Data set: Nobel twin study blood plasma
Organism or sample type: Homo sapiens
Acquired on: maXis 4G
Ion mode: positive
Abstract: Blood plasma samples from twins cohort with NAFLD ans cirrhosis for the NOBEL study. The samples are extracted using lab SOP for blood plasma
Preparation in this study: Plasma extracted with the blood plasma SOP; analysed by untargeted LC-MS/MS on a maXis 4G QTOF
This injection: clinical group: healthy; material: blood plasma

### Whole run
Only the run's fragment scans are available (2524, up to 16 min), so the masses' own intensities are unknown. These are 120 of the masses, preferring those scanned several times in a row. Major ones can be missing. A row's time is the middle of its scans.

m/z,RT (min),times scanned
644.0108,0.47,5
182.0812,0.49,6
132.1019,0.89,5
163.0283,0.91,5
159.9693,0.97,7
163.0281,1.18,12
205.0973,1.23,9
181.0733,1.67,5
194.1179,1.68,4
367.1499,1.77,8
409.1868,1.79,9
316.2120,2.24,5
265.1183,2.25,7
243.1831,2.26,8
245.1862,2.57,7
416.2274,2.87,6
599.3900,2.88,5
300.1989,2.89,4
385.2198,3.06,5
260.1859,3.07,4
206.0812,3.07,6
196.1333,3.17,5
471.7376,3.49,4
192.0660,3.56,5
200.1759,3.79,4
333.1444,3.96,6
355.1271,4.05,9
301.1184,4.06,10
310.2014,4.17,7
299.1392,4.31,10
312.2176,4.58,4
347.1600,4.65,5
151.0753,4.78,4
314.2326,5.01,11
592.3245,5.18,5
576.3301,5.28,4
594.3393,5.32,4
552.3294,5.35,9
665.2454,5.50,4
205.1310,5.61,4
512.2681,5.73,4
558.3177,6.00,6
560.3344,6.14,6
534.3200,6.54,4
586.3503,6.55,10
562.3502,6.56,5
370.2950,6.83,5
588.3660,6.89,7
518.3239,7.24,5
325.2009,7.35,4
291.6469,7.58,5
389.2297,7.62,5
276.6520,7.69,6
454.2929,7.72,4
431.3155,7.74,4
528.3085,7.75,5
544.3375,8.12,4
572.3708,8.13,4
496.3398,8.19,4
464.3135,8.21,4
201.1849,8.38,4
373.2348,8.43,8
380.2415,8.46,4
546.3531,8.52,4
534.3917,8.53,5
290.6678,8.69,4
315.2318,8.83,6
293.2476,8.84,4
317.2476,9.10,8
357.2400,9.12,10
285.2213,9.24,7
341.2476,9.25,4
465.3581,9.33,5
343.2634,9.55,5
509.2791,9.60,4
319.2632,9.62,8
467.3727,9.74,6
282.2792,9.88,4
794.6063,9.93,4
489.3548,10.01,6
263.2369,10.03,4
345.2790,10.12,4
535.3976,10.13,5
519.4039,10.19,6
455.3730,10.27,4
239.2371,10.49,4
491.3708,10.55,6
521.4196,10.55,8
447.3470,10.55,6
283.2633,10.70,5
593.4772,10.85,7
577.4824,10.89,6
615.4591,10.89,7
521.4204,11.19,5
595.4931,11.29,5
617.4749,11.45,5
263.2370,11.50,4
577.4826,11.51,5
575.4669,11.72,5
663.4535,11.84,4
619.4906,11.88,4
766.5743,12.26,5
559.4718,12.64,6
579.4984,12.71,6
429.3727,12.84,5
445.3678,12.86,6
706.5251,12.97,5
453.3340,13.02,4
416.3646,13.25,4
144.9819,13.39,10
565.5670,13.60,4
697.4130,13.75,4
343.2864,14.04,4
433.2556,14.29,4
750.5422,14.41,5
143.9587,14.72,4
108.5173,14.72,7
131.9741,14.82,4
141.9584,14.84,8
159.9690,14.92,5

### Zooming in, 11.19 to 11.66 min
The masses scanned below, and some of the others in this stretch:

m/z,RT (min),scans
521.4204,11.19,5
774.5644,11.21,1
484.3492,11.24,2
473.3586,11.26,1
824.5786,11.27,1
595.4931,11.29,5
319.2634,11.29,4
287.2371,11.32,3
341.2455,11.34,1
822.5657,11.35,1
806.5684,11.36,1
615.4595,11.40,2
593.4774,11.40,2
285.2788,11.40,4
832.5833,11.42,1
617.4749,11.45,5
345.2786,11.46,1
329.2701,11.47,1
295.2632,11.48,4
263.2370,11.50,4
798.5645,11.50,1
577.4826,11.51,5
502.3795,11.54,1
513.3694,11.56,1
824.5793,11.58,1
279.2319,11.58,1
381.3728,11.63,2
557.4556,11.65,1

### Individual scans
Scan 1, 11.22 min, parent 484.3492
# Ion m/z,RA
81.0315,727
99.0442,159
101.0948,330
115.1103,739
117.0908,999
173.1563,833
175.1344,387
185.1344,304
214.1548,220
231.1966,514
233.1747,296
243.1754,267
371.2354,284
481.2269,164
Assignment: By mass alone: 117.0908 C6H13O2+, 99.0442 C5H7O2+.

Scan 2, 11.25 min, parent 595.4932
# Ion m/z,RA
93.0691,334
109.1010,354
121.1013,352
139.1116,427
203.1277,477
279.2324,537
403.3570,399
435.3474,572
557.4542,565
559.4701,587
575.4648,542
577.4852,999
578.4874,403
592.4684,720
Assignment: Tentative composition C36H67O6+.

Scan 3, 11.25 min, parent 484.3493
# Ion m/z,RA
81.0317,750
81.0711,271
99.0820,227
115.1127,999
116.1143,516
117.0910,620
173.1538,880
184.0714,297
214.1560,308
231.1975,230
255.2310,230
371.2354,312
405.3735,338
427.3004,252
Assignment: By mass alone: 173.1538 C10H21O2+, 117.0910 C6H13O2+.

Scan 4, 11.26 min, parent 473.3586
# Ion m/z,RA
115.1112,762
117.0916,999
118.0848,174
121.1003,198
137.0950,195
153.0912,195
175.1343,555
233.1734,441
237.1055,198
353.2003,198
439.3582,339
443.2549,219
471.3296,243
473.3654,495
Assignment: By mass alone: 153.0912 C9H13O2+, 115.1112 C7H15O+.

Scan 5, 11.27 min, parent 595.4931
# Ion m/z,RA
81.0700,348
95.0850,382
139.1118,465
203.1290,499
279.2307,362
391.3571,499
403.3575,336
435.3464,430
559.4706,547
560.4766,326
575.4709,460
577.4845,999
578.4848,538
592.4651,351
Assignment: Ion formula C36H67O6+; adduct and structure open.
Fragment ions: 559.4706 = C36H63O4+ (loss of 2 H2O); 435.3464 = C27H47O4+; 403.3575 = C27H47O2+; 391.3571 = C26H47O2+; 279.2307 = C18H31O2+; 139.1118 = C9H15O+; 95.0850 = C7H11+; 81.0700 = C6H9+

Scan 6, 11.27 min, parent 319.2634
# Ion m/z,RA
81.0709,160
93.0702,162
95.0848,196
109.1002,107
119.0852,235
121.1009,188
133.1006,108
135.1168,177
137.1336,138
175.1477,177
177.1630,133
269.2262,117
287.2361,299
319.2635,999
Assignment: A weak lead: FA 20:4 methyl ester, C21H34O2, [M+H]+.
Fragment ions: 319.2635 = C21H35O2+ precursor; 287.2361 = C20H31O+ (loss of CH4O); 269.2262 = C20H29+; 177.1630 = C13H21+; 175.1477 = C13H19+; 135.1168 = C10H15+; 133.1006 = C10H13+; 121.1009 = C9H13+; 119.0852 = C9H11+; 109.1002 = C8H13+; 95.0848 = C7H11+; 93.0702 = C7H9+

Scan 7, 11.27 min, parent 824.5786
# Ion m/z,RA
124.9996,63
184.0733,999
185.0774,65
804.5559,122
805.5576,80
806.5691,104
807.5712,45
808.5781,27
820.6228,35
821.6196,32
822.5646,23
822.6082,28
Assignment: Probably PC 38:5;O, C46H82NO9P, as [M+H]+.
Fragment ions: 806.5691 = C46H81NO8P+ (loss of H2O); 184.0733 = C5H15NO4P+; 124.9996 = C2H6O4P+

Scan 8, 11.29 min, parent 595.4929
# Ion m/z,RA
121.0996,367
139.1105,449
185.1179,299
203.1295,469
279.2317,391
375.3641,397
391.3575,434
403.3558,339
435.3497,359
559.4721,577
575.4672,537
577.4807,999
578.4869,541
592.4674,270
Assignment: Tentative composition C36H67O6+.

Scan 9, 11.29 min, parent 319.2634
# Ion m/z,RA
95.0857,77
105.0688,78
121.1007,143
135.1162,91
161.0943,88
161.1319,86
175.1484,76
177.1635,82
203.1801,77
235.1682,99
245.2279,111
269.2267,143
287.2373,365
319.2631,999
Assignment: A weak lead: FA 20:4 methyl ester, C21H34O2, [M+H]+.
Fragment ions: 319.2631 = C21H35O2+ precursor; 287.2373 = C20H31O+ (loss of CH4O); 269.2267 = C20H29+; 235.1682 = C15H23O2+ (loss of C6H12); 203.1801 = C15H23+; 177.1635 = C13H21+; 175.1484 = C13H19+; 161.1319 = C12H17+; 135.1162 = C10H15+; 121.1007 = C9H13+; 105.0688 = C8H9+; 95.0857 = C7H11+

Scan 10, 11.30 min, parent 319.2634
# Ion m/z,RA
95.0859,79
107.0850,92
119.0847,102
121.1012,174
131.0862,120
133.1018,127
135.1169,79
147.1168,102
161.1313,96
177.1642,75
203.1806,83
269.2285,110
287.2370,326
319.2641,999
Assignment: A weak lead: FA 20:4 methyl ester, C21H34O2, [M+H]+.
Fragment ions: 319.2641 = C21H35O2+ precursor; 287.2370 = C20H31O+ (loss of CH4O); 177.1642 = C13H21+; 161.1313 = C12H17+; 147.1168 = C11H15+; 135.1169 = C10H15+; 133.1018 = C10H13+; 131.0862 = C10H11+; 121.1012 = C9H13+; 119.0847 = C9H11+; 107.0850 = C8H11+; 95.0859 = C7H11+

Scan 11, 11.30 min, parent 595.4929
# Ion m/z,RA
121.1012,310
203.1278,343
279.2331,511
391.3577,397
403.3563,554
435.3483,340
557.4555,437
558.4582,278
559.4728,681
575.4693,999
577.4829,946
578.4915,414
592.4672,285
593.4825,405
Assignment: Tentative composition C36H67O6+.

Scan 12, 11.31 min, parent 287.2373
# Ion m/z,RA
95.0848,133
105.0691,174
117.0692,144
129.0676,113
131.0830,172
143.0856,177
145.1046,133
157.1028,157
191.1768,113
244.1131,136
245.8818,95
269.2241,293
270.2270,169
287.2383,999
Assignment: Tentative composition C20H31O+. May be an in-source fragment.

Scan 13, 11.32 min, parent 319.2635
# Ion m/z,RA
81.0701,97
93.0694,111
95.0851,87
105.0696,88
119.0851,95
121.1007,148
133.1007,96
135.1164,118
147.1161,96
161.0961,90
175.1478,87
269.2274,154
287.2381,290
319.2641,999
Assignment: A weak lead: FA 20:4 methyl ester, C21H34O2, [M+H]+.
Fragment ions: 319.2641 = C21H35O2+ precursor; 175.1478 = C13H19+; 161.0961 = C11H13O+; 147.1161 = C11H15+; 135.1164 = C10H15+; 133.1007 = C10H13+; 121.1007 = C9H13+; 119.0851 = C9H11+; 105.0696 = C8H9+; 95.0851 = C7H11+; 93.0694 = C7H9+; 81.0701 = C6H9+

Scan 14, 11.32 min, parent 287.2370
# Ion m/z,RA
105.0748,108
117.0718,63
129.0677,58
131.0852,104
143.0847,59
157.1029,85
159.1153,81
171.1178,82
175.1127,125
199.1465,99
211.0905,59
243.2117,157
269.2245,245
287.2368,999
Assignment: Ion formula C20H31O+; adduct and structure open. May be an in-source fragment.

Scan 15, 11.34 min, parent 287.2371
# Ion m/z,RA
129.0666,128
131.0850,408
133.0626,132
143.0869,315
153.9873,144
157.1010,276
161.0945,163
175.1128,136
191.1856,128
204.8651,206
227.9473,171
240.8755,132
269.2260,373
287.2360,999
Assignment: Ion formula C20H31O+; adduct and structure open. May be an in-source fragment.

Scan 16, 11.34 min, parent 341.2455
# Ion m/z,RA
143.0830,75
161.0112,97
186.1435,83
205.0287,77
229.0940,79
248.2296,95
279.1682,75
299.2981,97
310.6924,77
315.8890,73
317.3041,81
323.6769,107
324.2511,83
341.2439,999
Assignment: Elutes with scan 6, and the two masses fit one molecule, C21H34O2, as [M+H]+ there and [M+Na]+ here. That would make the ion C21H34NaO2+.

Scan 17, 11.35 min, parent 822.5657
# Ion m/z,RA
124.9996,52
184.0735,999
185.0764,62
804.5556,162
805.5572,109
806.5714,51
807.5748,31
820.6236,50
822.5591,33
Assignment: Probably PC 38:6;O, C46H80NO9P, as [M+H]+.
Fragment ions: 822.5591 = C46H81NO9P+ precursor; 804.5556 = C46H79NO8P+ (loss of H2O); 184.0735 = C5H15NO4P+; 124.9996 = C2H6O4P+

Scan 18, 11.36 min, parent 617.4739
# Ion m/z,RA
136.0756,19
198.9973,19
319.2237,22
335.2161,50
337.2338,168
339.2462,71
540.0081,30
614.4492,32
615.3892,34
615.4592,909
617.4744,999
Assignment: Tentative composition C36H66NaO6+. A better scan would help confirm this.

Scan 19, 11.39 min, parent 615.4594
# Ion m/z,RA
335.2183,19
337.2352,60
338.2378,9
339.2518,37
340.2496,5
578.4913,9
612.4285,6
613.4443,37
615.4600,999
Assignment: Ion C36H64NaO6+, likely [M+Na]+ of C36H64O6; structure open.
Fragment ions: 615.4600 = C36H64NaO6+ precursor; 339.2518 = C20H35O4+; 337.2352 = C18H34NaO4+; 335.2183 = C18H32NaO4+

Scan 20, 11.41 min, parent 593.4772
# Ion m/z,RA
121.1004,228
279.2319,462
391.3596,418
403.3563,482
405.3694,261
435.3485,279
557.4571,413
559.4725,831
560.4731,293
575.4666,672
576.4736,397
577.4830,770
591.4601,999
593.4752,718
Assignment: Appears at about the same time as scan 19, and together they fit one molecule, C36H64O6, as [M+Na]+ there and [M+H]+ here. The ion is then C36H65O6+.
Fragment ions: 593.4752 = C36H65O6+ precursor; 576.4736 = C36H64O5+•; 575.4666 = C36H63O5+ (loss of H2O); 557.4571 = C36H61O4+ (loss of 2 H2O); 403.3563 = C27H47O2+; 279.2319 = C18H31O2+; 121.1004 = C9H13+

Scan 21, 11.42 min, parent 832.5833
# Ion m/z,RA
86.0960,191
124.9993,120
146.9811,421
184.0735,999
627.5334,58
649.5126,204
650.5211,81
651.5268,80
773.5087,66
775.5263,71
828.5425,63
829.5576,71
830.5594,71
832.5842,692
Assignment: Ion C48H83NO8P+, likely [M+H]+ of C48H82NO8P; structure open. Class: Glycerophospholipids.
Fragment ions: 832.5842 = C48H83NO8P+ precursor; 775.5263 = C45H76O8P+ (loss of C3H7N); 773.5087 = C45H74O8P+ (loss of C3H9N); 627.5334 = C41H71O4+; 184.0735 = C5H15NO4P+; 124.9993 = C2H6O4P+; 86.0960 = C5H12N+

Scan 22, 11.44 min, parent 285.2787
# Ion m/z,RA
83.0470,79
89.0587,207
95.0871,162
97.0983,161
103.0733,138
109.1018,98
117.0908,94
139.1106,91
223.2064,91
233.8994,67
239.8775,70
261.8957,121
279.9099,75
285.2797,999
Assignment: Ion formula C18H37O2+; adduct and structure open.

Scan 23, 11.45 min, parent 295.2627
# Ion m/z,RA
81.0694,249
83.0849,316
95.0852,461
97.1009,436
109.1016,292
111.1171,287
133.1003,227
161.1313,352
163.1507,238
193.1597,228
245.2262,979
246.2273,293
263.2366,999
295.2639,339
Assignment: Ion C19H35O2+, likely [M+H]+ of C19H34O2; structure open. Class: Fatty Acyls.
Fragment ions: 295.2639 = C19H35O2+ precursor; 263.2366 = C18H31O+ (loss of CH4O); 245.2262 = C18H29+; 133.1003 = C10H13+; 111.1171 = C8H15+; 109.1016 = C8H13+; 97.1009 = C7H13+; 95.0852 = C7H11+; 83.0849 = C6H11+; 81.0694 = C6H9+

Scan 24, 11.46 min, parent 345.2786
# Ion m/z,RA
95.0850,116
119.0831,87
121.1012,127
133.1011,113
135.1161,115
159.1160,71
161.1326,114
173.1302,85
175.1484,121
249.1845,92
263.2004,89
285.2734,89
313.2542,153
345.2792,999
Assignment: Ion formula C23H37O2+; adduct and structure open.

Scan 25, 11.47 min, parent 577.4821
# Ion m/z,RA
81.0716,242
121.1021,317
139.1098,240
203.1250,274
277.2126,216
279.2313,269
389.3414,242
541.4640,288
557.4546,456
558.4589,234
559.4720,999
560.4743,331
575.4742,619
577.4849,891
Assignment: Ion formula C36H65O5+; adduct and structure open.

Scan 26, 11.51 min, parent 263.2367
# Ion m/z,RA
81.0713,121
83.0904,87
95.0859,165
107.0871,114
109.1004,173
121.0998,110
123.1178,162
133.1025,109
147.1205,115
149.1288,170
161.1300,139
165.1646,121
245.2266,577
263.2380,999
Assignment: Ion formula C18H31O+; adduct and structure open. A better scan would help confirm this.

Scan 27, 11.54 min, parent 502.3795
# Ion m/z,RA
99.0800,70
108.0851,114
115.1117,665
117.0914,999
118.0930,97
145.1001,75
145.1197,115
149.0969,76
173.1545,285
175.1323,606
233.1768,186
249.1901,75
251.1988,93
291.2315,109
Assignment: By mass alone: 117.0914 C6H13O2+, 115.1117 C7H15O+, 99.0800 C6H11O+.

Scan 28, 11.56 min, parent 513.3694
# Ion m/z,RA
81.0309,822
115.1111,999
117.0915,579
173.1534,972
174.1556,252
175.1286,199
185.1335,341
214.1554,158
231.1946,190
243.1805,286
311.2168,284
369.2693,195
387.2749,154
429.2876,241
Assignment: By mass alone: 173.1534 C10H21O2+.

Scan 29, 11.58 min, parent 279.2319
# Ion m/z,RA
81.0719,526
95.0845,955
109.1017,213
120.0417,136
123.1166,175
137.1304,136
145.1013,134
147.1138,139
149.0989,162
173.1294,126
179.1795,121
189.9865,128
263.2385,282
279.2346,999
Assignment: By mass alone: 123.1166 C9H15+.

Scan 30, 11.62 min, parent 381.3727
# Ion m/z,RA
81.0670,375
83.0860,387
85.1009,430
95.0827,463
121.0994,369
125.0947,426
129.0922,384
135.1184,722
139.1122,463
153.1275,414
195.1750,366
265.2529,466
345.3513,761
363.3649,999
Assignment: Ion formula C25H49O2+; adduct and structure open.

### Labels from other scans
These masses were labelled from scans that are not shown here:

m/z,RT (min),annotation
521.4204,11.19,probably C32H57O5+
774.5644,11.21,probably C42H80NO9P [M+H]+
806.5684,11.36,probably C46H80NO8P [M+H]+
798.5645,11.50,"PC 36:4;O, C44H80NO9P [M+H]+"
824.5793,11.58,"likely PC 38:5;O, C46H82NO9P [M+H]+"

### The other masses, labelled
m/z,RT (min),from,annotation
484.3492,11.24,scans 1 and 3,no label
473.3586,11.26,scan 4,no label
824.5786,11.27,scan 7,"likely PC 38:5;O, C46H82NO9P [M+H]+"
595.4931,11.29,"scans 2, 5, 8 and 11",tentatively C36H67O6+
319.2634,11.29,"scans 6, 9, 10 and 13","tentatively FA 20:4 methyl ester, C21H34O2 [M+H]+"
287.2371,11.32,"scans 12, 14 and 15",tentatively C20H31O+
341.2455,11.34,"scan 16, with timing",probably [M+Na]+ of the molecule that gives 319.2634 (tentatively FA 20:4 methyl ester)
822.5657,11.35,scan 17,"likely PC 38:6;O, C46H80NO9P [M+H]+"
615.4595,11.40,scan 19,probably C36H64O6 [M+Na]+
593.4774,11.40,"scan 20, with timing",probably [M+H]+ of the molecule that gives 615.4595 (C36H64O6)
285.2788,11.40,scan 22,probably C18H37O2+
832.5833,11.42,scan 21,probably C48H82NO8P [M+H]+
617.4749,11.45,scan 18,tentatively C36H66NaO6+
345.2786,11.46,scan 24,probably C23H37O2+
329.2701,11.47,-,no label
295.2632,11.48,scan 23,probably C19H34O2 [M+H]+
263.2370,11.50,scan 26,probably C18H31O+
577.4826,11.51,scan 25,probably C36H65O5+
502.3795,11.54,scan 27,no label
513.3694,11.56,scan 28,no label
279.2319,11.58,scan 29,no label
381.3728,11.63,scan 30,probably C25H49O2+
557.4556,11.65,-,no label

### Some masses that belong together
- At 11.29 min, 2 masses probably come from one molecule, tentatively FA 20:4 methyl ester (C21H34O2): 319.2634 [M+H]+ and 341.2455 [M+Na]+.
- At 11.40 min, 2 masses probably come from one molecule, C36H64O6: 615.4595 [M+Na]+ and 593.4774 [M+H]+.